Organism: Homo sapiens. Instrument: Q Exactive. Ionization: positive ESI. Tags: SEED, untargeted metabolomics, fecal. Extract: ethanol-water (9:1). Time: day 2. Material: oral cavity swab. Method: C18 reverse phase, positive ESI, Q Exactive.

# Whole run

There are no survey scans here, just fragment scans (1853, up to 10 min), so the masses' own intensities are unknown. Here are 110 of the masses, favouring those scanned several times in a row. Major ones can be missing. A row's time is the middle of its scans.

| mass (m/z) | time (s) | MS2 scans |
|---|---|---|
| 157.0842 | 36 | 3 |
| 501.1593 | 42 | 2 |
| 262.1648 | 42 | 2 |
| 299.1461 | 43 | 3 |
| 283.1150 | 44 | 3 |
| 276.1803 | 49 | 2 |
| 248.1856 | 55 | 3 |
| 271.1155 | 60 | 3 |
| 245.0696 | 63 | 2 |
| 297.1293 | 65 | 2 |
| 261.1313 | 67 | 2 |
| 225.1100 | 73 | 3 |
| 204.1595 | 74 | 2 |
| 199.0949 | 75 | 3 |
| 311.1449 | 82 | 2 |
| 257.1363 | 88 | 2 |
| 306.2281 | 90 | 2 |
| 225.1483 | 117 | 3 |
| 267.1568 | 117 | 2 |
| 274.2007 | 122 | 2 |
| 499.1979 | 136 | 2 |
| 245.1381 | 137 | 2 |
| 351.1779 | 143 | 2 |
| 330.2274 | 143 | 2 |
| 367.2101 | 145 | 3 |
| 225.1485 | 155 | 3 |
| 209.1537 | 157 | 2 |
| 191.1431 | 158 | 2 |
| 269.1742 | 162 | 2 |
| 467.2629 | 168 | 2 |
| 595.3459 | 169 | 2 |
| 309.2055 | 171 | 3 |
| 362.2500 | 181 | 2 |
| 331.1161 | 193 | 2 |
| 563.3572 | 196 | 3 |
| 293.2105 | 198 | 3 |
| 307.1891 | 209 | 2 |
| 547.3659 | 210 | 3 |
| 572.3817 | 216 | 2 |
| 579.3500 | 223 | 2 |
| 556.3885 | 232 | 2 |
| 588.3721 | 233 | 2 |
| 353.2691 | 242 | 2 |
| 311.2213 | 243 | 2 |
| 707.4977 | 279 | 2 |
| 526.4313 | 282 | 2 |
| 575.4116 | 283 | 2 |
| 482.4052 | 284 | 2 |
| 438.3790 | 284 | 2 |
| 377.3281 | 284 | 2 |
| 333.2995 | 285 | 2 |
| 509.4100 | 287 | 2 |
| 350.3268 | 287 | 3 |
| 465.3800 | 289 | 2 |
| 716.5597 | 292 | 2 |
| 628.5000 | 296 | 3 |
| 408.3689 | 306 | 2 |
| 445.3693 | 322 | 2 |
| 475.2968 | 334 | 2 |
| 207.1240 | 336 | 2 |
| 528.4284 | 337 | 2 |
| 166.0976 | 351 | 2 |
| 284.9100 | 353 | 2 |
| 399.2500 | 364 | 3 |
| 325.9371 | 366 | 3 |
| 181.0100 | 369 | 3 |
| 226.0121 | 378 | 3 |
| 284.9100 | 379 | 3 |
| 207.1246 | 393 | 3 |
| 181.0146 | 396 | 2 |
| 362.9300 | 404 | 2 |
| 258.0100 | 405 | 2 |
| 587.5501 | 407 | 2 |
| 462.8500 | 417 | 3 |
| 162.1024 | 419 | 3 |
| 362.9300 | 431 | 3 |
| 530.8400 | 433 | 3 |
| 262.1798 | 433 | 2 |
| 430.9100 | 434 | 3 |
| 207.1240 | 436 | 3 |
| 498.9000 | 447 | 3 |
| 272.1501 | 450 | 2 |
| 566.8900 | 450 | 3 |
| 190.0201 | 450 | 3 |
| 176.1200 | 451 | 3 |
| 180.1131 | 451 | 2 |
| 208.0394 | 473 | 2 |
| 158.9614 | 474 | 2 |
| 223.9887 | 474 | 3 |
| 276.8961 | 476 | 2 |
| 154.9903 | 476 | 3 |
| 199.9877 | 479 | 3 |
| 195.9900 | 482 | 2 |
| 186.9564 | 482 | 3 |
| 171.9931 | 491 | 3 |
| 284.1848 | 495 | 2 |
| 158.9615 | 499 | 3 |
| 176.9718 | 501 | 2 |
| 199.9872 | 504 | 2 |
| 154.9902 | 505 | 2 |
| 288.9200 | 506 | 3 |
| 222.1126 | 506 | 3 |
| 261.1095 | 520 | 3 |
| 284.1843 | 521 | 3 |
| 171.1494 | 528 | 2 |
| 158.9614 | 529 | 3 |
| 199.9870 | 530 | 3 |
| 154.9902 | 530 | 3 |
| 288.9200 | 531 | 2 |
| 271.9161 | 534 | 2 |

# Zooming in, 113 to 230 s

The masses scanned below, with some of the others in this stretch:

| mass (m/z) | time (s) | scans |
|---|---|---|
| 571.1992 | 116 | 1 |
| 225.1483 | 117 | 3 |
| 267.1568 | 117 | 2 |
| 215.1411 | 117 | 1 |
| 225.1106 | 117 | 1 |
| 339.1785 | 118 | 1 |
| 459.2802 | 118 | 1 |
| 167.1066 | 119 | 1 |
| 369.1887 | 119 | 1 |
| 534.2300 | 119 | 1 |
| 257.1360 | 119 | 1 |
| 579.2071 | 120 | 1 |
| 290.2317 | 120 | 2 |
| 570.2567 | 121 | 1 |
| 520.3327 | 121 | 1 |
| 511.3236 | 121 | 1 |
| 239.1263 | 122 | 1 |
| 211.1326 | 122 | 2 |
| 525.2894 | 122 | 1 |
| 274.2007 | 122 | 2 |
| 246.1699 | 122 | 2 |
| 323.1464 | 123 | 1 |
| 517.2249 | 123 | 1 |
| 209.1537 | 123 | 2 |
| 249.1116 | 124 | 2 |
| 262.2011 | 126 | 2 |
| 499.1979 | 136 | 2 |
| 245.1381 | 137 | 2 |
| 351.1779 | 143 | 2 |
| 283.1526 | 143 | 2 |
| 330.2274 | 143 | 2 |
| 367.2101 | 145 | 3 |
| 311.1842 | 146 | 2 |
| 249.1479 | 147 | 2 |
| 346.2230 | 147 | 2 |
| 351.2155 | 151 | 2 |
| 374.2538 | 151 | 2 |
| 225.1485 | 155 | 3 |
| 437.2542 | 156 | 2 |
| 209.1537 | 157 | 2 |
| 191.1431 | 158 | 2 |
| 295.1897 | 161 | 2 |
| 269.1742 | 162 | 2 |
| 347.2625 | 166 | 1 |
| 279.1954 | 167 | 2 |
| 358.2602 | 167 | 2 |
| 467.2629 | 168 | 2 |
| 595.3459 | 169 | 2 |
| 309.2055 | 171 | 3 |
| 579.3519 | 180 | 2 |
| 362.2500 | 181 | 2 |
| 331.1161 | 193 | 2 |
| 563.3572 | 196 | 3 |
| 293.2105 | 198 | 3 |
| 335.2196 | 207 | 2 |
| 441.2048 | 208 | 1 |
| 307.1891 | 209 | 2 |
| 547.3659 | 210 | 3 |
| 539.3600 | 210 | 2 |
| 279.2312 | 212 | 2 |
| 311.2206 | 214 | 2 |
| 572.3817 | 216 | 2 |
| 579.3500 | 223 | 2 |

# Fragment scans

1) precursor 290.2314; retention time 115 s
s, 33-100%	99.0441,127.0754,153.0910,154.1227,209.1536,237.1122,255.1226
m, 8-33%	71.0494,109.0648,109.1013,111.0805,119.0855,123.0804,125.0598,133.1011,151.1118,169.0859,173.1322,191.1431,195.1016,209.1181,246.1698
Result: Ion formula probably C15H32NO4+. Confidence 0.56.
Assigned peaks: 71.0494 C4H7O+; 99.0441 C5H7O2+; 109.0648 C7H9O+; 109.1013 C8H13+; 111.0805 C7H11O+; 119.0855 C9H11+; 123.0804 C8H11O+; 125.0598 C7H9O2+; 127.0754 C7H11O2+; 133.1011 C10H13+; 151.1118 C10H15O+; 153.0910 C9H13O2+; 154.1227 C9H16NO+; 173.1322 C13H17+; 191.1431 C13H19O+; 209.1536 C13H21O2+; 246.1698 C12H24NO4+ (C3H8 lost)

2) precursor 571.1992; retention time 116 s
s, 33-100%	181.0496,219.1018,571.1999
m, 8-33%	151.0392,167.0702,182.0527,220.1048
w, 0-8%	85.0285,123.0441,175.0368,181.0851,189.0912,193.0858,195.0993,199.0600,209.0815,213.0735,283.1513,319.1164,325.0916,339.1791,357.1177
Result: Ion C26H35O14+, likely [M+H]+ of C26H34O14; structure open. Confidence 0.85.
Assigned peaks: 151.0392 C8H7O3+; 167.0702 C9H11O3+; 181.0496 C9H9O4+; 189.0912 C12H13O2+; 199.0600 C9H11O5+; 209.0815 C11H13O4+; 219.1018 C13H15O3+; 357.1177 C16H21O9+; 571.1999 C26H35O14+ (precursor)

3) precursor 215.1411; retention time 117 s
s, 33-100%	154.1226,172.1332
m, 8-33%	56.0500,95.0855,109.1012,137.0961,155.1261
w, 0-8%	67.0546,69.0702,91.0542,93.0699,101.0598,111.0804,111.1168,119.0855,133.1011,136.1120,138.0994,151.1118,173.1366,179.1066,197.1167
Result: Fragments with one fitting formula: 119.0855 C9H11+, 109.1012 C8H13+, 95.0855 C7H11+, 69.0702 C5H9+, 67.0546 C5H7+, 56.0500 C3H6N+.

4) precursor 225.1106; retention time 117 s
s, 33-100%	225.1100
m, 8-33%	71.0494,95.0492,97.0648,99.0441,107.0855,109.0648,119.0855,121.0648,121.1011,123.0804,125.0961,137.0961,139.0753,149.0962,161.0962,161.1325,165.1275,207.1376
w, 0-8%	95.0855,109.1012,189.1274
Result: Fragments with one fitting formula: 121.1011 C9H13+, 119.0855 C9H11+, 109.1012 C8H13+, 107.0855 C8H11+, 95.0855 C7H11+.

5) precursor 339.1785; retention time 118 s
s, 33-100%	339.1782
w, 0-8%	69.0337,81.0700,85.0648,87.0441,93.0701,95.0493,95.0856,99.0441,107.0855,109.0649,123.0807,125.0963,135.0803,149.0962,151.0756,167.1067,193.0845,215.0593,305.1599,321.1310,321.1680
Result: Ion formula probably C18H27O6+. A better scan would help confirm this. Confidence 0.76.
Assigned peaks: 69.0337 C4H5O+; 81.0700 C6H9+; 85.0648 C5H9O+; 87.0441 C4H7O2+; 93.0701 C7H9+; 95.0493 C6H7O+; 95.0856 C7H11+; 99.0441 C5H7O2+; 107.0855 C8H11+; 109.0649 C7H9O+; 123.0807 C8H11O+; 125.0963 C8H13O+; 135.0803 C9H11O+; 149.0962 C10H13O+ (C8H14O5 lost); 151.0756 C9H11O2+ (C9H16O4 lost); 167.1067 C10H15O2+ (C8H12O4 lost); 321.1680 C18H25O5+ (H2O lost); 339.1782 C18H27O6+ (precursor)

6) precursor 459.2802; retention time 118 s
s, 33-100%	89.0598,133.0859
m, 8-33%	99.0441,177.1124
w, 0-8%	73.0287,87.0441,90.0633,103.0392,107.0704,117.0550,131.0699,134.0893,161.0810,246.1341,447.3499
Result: Likely decaethylene glycol, OCCOCCOCCOCCOCCOCCOCCOCCOCCOCCO (C20H42O11, [M+H]+). Confidence 0.77.
Structure candidates for C20H42O11 [M+H]+, most likely first: decaethylene glycol, OCCOCCOCCOCCOCCOCCOCCOCCOCCOCCO (77%); something else (23%)
Assigned peaks: 87.0441 C4H7O2+; 89.0598 C4H9O2+ (piece *CCOCCO); 99.0441 C5H7O2+; 133.0859 C6H13O3+ (piece *CCOCCOCCO); 177.1124 C8H17O4+ (piece *CCOCCOCCOCCO)

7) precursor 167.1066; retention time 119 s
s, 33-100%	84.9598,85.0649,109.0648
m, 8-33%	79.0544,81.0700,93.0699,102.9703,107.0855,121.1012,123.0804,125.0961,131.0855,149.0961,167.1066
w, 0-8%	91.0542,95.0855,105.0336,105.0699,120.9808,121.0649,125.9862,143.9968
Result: Ion C10H15O2+, likely [M+H]+ of C10H14O2; structure open. Confidence 0.83.
Assigned peaks: 79.0544 C6H7+ (C4H8O2 lost); 81.0700 C6H9+ (C4H6O2 lost); 85.0649 C5H9O+ (C5H6O lost); 91.0542 C7H7+ (C3H8O2 lost); 93.0699 C7H9+ (C3H6O2 lost); 95.0855 C7H11+ (C3H4O2 lost); 105.0336 C7H5O+; 105.0699 C8H9+ (C2H6O2 lost); 107.0855 C8H11+ (C2H4O2 lost); 109.0648 C7H9O+ (C3H6O lost); 121.0649 C8H9O+ (C2H6O lost); 121.1012 C9H13+ (CH2O2 lost); 123.0804 C8H11O+ (C2H4O lost); 125.0961 C8H13O+ (C2H2O lost); 131.0855 C10H11+ (2 H2O lost); 149.0961 C10H13O+ (H2O lost); 167.1066 C10H15O2+ (precursor)

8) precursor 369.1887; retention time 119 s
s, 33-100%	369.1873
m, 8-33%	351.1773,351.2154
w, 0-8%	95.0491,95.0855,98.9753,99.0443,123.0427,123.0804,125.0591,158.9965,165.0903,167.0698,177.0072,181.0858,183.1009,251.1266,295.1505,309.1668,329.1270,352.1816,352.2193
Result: Precursor loses H2O to 351.1773, C2H4O2 to 309.1668. Fragments with one fitting formula: 95.0855 C7H11+.

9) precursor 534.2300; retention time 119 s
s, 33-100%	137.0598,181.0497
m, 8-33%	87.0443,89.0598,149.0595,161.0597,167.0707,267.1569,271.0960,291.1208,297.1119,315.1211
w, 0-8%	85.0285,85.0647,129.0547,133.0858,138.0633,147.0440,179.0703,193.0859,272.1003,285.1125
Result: Ion C27H36NO10+, likely [M+NH4]+ of C27H32O10; structure open. Confidence 0.76.
Structure candidates for C27H32O10 [M+NH4]+, most likely first: COc1cc(C(O)C(CO)Oc2ccc(C(O)C(CO)c3ccc(O)c(OC)c3)cc2OC)ccc1O (17%); something else (83%)
Assigned peaks: 85.0285 C4H5O2+; 85.0647 C5H9O+; 87.0443 C4H7O2+; 89.0598 C4H9O2+; 129.0547 C6H9O3+; 133.0858 C6H13O3+; 137.0598 C8H9O2+; 147.0440 C9H7O2+; 149.0595 C9H9O2+; 161.0597 C10H9O2+; 167.0707 C9H11O3+; 179.0703 C10H11O3+; 181.0497 C9H9O4+; 193.0859 C11H13O3+; 271.0960 C16H15O4+; 285.1125 C17H17O4+; 297.1119 C18H17O4+; 315.1211 C18H19O5+

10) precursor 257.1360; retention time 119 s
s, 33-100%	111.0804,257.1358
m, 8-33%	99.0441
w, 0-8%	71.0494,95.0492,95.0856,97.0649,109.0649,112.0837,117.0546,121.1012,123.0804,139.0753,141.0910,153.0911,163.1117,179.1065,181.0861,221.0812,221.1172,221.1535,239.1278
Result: Ion C11H22NaO5+, likely [M+Na]+ of C11H22O5; structure open. This ion alone may not settle the call. Confidence 0.82.
Assigned peaks: 71.0494 C4H7O+ (C7H15NaO4 lost); 95.0492 C6H7O+; 95.0856 C7H11+; 97.0649 C6H9O+; 99.0441 C5H7O2+; 109.0649 C7H9O+; 111.0804 C7H11O+; 117.0546 C5H9O3+ (C6H13NaO2 lost); 121.1012 C9H13+; 123.0804 C8H11O+; 139.0753 C8H11O2+; 141.0910 C8H13O2+; 153.0911 C9H13O2+; 163.1117 C11H15O+; 179.1065 C11H15O2+; 257.1358 C11H22NaO5+ (precursor)

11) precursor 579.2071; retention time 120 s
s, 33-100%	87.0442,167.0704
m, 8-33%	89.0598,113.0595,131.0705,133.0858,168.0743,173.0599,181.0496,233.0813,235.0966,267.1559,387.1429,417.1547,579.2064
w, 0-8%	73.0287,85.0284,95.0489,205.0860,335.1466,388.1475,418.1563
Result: Ion formula probably C28H35O13+. Confidence 0.58.
Assigned peaks: 87.0442 C4H7O2+; 89.0598 C4H9O2+; 95.0489 C6H7O+; 113.0595 C6H9O2+; 131.0705 C6H11O3+; 133.0858 C6H13O3+; 167.0704 C9H11O3+; 173.0599 C11H9O2+; 181.0496 C9H9O4+; 205.0860 C12H13O3+; 233.0813 C13H13O4+; 235.0966 C13H15O4+; 387.1429 C21H23O7+ (C7H12O6 lost); 417.1547 C22H25O8+ (C6H10O5 lost); 579.2064 C28H35O13+ (precursor)

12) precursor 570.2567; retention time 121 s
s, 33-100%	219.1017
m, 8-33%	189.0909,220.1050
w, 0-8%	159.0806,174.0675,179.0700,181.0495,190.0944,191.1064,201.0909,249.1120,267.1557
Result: [M+NH4]+ of C27H36O12; a weak lead is 5'-Methoxyisolariciresinol 3alpha-O-beta-glucopyranoside, COc1cc2c(cc1O)C(c1cc(OC)c(O)c(OC)c1)C(COC1OC(CO)C(O)C(O)C1O)C(CO)C2 or something close to it. Confidence 0.53.
Structure candidates for C27H36O12 [M+NH4]+, most likely first: 5'-Methoxyisolariciresinol 3alpha-O-beta-glucopyranoside, COc1cc2c(cc1O)C(c1cc(OC)c(O)c(OC)c1)C(COC1OC(CO)C(O)C(O)C1O)C(CO)C2 (18%); Lyoniside, COc1cc(C2c3c(cc(OC)c(O)c3OC)CC(CO)C2COC2OCC(O)C(O)C2O)cc(OC)c1O (13%); something else (69%)
Assigned peaks: 189.0909 C12H13O2+; 219.1017 C13H15O3+

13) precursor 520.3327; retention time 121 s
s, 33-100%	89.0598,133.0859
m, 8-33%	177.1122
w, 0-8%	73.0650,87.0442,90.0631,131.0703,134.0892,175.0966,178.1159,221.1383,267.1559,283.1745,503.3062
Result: undecaethylene glycol, C22H46O12, [M+NH4]+, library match (level 2). SMILES OCCOCCOCCOCCOCCOCCOCCOCCOCCOCCOCCO.
Assigned peaks: 73.0650 C4H9O+; 87.0442 C4H7O2+; 89.0598 C4H9O2+ (piece *CCOCCO); 131.0703 C6H11O3+; 133.0859 C6H13O3+ (piece *CCOCCOCCO); 175.0966 C8H15O4+; 177.1122 C8H17O4+ (piece *CCOCCOCCOCCO); 221.1383 C10H21O5+ (piece *CCOCCOCCOCCOCCO); 503.3062 C22H47O12+ (NH3 lost)

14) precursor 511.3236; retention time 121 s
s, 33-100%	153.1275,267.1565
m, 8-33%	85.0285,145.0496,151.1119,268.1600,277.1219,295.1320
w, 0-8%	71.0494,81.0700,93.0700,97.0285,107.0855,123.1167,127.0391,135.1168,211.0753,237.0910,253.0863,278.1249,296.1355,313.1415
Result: Ion formula probably C26H48NaO8+. A better scan would help confirm this. Confidence 0.78.
Assigned peaks: 71.0494 C4H7O+; 85.0285 C4H5O2+; 97.0285 C5H5O2+; 123.1167 C9H15+; 127.0391 C6H7O3+; 135.1168 C10H15+; 145.0496 C6H9O4+; 151.1119 C10H15O+; 153.1275 C10H17O+; 211.0753 C14H11O2+; 267.1565 C13H24NaO4+

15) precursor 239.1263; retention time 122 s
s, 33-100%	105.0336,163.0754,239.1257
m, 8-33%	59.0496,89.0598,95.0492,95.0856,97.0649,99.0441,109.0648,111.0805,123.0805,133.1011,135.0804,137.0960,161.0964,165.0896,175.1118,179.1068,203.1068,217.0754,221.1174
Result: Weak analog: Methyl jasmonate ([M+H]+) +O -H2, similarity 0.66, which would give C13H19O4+. Formula candidates: C13H19O4+, score 0.84. The first would be C13H18O4 as [M+H]+. Assuming C13H19O4+: fragments: 221.1174 C13H17O3+, 203.1068 C13H15O2+, 179.1068 C11H15O2+, 175.1118 C12H15O+, 163.0754 C10H11O2+, 161.0964 C11H13O+, 137.0960 C9H13O+, 135.0804 C9H11O+, 133.1011 C10H13+, 123.0805 C8H11O+, 111.0805 C7H11O+, 109.0648 C7H9O+, 105.0336 C7H5O+, 99.0441 C5H7O2+, 97.0649 C6H9O+, 95.0856 C7H11+, 95.0492 C6H7O+, 89.0598 C4H9O2+, 59.0496 C3H7O+.

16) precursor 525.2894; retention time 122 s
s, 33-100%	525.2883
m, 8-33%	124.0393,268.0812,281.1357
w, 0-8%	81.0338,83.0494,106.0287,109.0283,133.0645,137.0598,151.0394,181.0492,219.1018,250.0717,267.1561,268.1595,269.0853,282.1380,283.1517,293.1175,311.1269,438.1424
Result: Appears at about the same time as scan 13, and together they fit one molecule, C22H46O12, as [M+NH4]+ there and [M+Na]+ here. Without that clue: Ion formula probably C24H45O12+. A better scan would help confirm this.

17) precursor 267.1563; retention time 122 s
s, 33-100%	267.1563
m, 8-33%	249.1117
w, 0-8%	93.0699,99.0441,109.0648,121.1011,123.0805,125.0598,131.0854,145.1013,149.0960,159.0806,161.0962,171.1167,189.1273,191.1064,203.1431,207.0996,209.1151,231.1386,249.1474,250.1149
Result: Ion formula probably C13H24NaO4+. A better scan would help confirm this. Confidence 0.81.
Assigned peaks: 93.0699 C7H9+; 99.0441 C5H7O2+ (C8H17NaO2 lost); 109.0648 C7H9O+; 121.1011 C9H13+; 123.0805 C8H11O+; 125.0598 C7H9O2+; 131.0854 C10H11+; 145.1013 C11H13+; 149.0960 C10H13O+; 161.0962 C11H13O+; 171.1167 C13H15+; 189.1273 C13H17O+; 207.0996 C10H16NaO3+ (C3H8O lost); 209.1151 C10H18NaO3+ (C3H6O lost); 249.1474 C13H22NaO3+ (H2O lost); 267.1563 C13H24NaO4+ (precursor)

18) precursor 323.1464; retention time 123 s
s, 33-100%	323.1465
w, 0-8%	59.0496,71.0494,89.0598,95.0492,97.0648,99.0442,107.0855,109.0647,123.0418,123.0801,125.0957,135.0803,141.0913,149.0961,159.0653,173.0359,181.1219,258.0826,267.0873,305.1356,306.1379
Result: Ion C15H24NaO6+, likely [M+Na]+ of C15H24O6; structure open. Confidence 0.89.
Assigned peaks: 59.0496 C3H7O+; 71.0494 C4H7O+; 89.0598 C4H9O2+; 95.0492 C6H7O+; 97.0648 C6H9O+; 99.0442 C5H7O2+; 107.0855 C8H11+; 109.0647 C7H9O+; 123.0418 C5H8NaO2+; 123.0801 C8H11O+; 125.0957 C8H13O+ (C7H11NaO5 lost); 135.0803 C9H11O+ (C6H13NaO5 lost); 141.0913 C8H13O2+ (C7H11NaO4 lost); 149.0961 C10H13O+ (C5H11NaO5 lost); 159.0653 C7H11O4+ (C8H13NaO2 lost); 181.1219 C11H17O2+ (C4H7NaO4 lost); 305.1356 C15H22NaO5+ (H2O lost); 323.1465 C15H24NaO6+ (precursor)

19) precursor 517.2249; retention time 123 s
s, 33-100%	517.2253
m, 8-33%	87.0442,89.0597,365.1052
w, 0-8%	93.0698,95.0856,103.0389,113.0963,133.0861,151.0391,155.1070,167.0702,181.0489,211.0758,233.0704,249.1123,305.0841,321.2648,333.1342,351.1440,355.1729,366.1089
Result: Ion C22H38NaO12+, likely [M+Na]+ of C22H38O12; structure open. Confidence 0.89.
Assigned peaks: 87.0442 C4H7O2+; 89.0597 C4H9O2+; 93.0698 C7H9+; 95.0856 C7H11+; 103.0389 C4H7O3+; 113.0963 C7H13O+; 133.0861 C6H13O3+; 151.0391 C8H7O3+; 155.1070 C9H15O2+; 167.0702 C9H11O3+; 181.0489 C9H9O4+; 211.0758 C14H11O2+; 249.1123 C14H17O4+; 305.0841 C10H18NaO9+; 355.1729 C16H28NaO7+ (C6H10O5 lost); 365.1052 C12H22NaO11+ (C10H16O lost); 517.2253 C22H38NaO12+ (precursor)

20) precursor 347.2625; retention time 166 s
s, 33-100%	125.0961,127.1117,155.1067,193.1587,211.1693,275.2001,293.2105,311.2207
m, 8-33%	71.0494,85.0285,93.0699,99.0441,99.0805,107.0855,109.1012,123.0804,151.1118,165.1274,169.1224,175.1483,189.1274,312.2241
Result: Fragments with one fitting formula: 109.1012 C8H13+, 107.0855 C8H11+, 93.0699 C7H9+, 85.0285 C4H5O2+.

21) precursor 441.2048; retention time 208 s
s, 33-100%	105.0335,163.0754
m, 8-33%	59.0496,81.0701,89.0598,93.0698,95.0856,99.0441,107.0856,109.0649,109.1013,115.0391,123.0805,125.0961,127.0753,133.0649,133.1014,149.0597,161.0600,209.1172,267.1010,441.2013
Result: Formula candidates: C29H29O4+, score 0.30. Fragments with one fitting formula: 133.1014 C10H13+, 115.0391 C5H7O3+, 109.1013 C8H13+, 107.0856 C8H11+, 95.0856 C7H11+, 93.0698 C7H9+, 89.0598 C4H9O2+, 81.0701 C6H9+, 59.0496 C3H7O+. Commonly read as 89.0598 (polyethylene glycol unit), though other structures fit.

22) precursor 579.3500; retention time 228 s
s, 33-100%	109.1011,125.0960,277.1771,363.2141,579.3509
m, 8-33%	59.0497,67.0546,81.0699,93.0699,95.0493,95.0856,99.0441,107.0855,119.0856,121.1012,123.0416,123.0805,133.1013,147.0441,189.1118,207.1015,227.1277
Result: Formula candidates: C30H52NaO9+, score 0.14. Fragments with one fitting formula: 133.1013 C10H13+, 121.1012 C9H13+, 119.0856 C9H11+, 109.1011 C8H13+, 107.0855 C8H11+, 95.0856 C7H11+, 93.0699 C7H9+, 81.0699 C6H9+, 67.0546 C5H7+, 59.0497 C3H7O+.

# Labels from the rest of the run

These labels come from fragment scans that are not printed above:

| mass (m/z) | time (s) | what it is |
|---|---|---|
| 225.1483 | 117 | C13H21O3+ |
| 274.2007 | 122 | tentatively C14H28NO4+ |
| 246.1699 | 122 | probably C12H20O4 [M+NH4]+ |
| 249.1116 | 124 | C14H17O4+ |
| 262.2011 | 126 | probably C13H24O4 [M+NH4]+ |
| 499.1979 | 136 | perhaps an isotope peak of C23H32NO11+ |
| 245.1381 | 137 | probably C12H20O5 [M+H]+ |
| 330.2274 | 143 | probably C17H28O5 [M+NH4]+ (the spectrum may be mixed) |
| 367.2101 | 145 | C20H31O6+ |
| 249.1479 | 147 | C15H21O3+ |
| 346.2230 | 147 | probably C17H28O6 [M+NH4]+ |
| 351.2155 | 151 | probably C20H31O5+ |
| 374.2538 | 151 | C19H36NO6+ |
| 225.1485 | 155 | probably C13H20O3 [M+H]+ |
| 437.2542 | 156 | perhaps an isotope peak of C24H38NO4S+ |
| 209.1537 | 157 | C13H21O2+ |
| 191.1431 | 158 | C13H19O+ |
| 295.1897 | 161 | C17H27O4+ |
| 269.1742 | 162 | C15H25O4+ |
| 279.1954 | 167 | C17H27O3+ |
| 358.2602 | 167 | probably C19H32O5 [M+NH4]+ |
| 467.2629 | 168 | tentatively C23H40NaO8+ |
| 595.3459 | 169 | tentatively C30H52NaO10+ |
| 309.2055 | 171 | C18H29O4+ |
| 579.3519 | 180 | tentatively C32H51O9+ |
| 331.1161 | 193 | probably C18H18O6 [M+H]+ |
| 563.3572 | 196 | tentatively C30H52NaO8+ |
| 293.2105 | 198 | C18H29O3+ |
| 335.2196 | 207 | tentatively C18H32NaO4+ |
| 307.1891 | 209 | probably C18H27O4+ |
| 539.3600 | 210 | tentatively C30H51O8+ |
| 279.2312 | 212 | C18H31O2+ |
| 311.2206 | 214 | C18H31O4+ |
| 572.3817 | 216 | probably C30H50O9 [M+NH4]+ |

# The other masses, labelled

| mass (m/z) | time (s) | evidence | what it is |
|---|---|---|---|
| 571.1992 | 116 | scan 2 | probably C26H34O14 [M+H]+ |
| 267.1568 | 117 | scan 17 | tentatively C13H24NaO4+ |
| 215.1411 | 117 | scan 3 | unknown |
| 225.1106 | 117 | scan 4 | unknown |
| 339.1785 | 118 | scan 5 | tentatively C18H27O6+ |
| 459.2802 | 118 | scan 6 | likely decaethylene glycol, C20H42O11 [M+H]+, usually a lab contaminant |
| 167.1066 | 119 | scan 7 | probably C10H14O2 [M+H]+ |
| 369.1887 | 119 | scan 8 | unknown |
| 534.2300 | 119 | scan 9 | probably C27H32O10 [M+NH4]+ |
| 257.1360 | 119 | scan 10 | probably C11H22O5 [M+Na]+ |
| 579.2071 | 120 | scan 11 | tentatively C28H35O13+ |
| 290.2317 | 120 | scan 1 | tentatively C15H32NO4+ |
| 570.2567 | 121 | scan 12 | tentatively 5'-Methoxyisolariciresinol 3alpha-O-beta-glucopyranoside or an isomer, C27H36O12 [M+NH4]+ |
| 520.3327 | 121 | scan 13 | putatively undecaethylene glycol, C22H46O12 [M+NH4]+, usually a lab contaminant |
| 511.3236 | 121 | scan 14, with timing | probably [2M+Na]+ of the molecule that gives 262.2011 (C13H24O4) |
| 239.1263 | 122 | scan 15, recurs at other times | unknown (perhaps background, or a peak's tail) |
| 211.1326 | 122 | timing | probably [M+H-H2O]+ of the molecule that gives 246.1699 (C12H20O4) |
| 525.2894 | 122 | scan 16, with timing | tentatively C24H45O12+, though it may just be [M+Na]+ of the molecule that gives 520.3327 (putatively undecaethylene glycol), usually a lab contaminant |
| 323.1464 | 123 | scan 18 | probably C15H24O6 [M+Na]+ |
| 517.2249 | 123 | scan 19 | probably C22H38O12 [M+Na]+ |
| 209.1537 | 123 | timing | probably [M+H-2H2O]+ of the molecule that gives 262.2011 (C13H24O4) |
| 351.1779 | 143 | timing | probably [M+Na]+ of the molecule that gives 346.2230 (C17H28O6) |
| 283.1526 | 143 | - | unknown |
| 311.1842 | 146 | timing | probably [M+H-H2O]+ of the molecule that gives 346.2230 (C17H28O6) |
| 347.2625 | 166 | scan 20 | unknown |
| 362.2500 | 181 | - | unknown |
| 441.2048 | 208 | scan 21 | unknown |
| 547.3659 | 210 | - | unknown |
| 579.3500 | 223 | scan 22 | unknown |

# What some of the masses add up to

- At 122 s, 2 masses probably come from one molecule, C12H20O4: 246.1699 [M+NH4]+ and 211.1326 [M+H-H2O]+.
- At 126 s, 3 masses probably come from one molecule, C13H24O4: 262.2011 [M+NH4]+, 209.1537 [M+H-2H2O]+ and 511.3236 [2M+Na]+.
- At 147 s, 3 masses probably come from one molecule, C17H28O6: 346.2230 [M+NH4]+, 351.1779 [M+Na]+ and 311.1842 [M+H-H2O]+.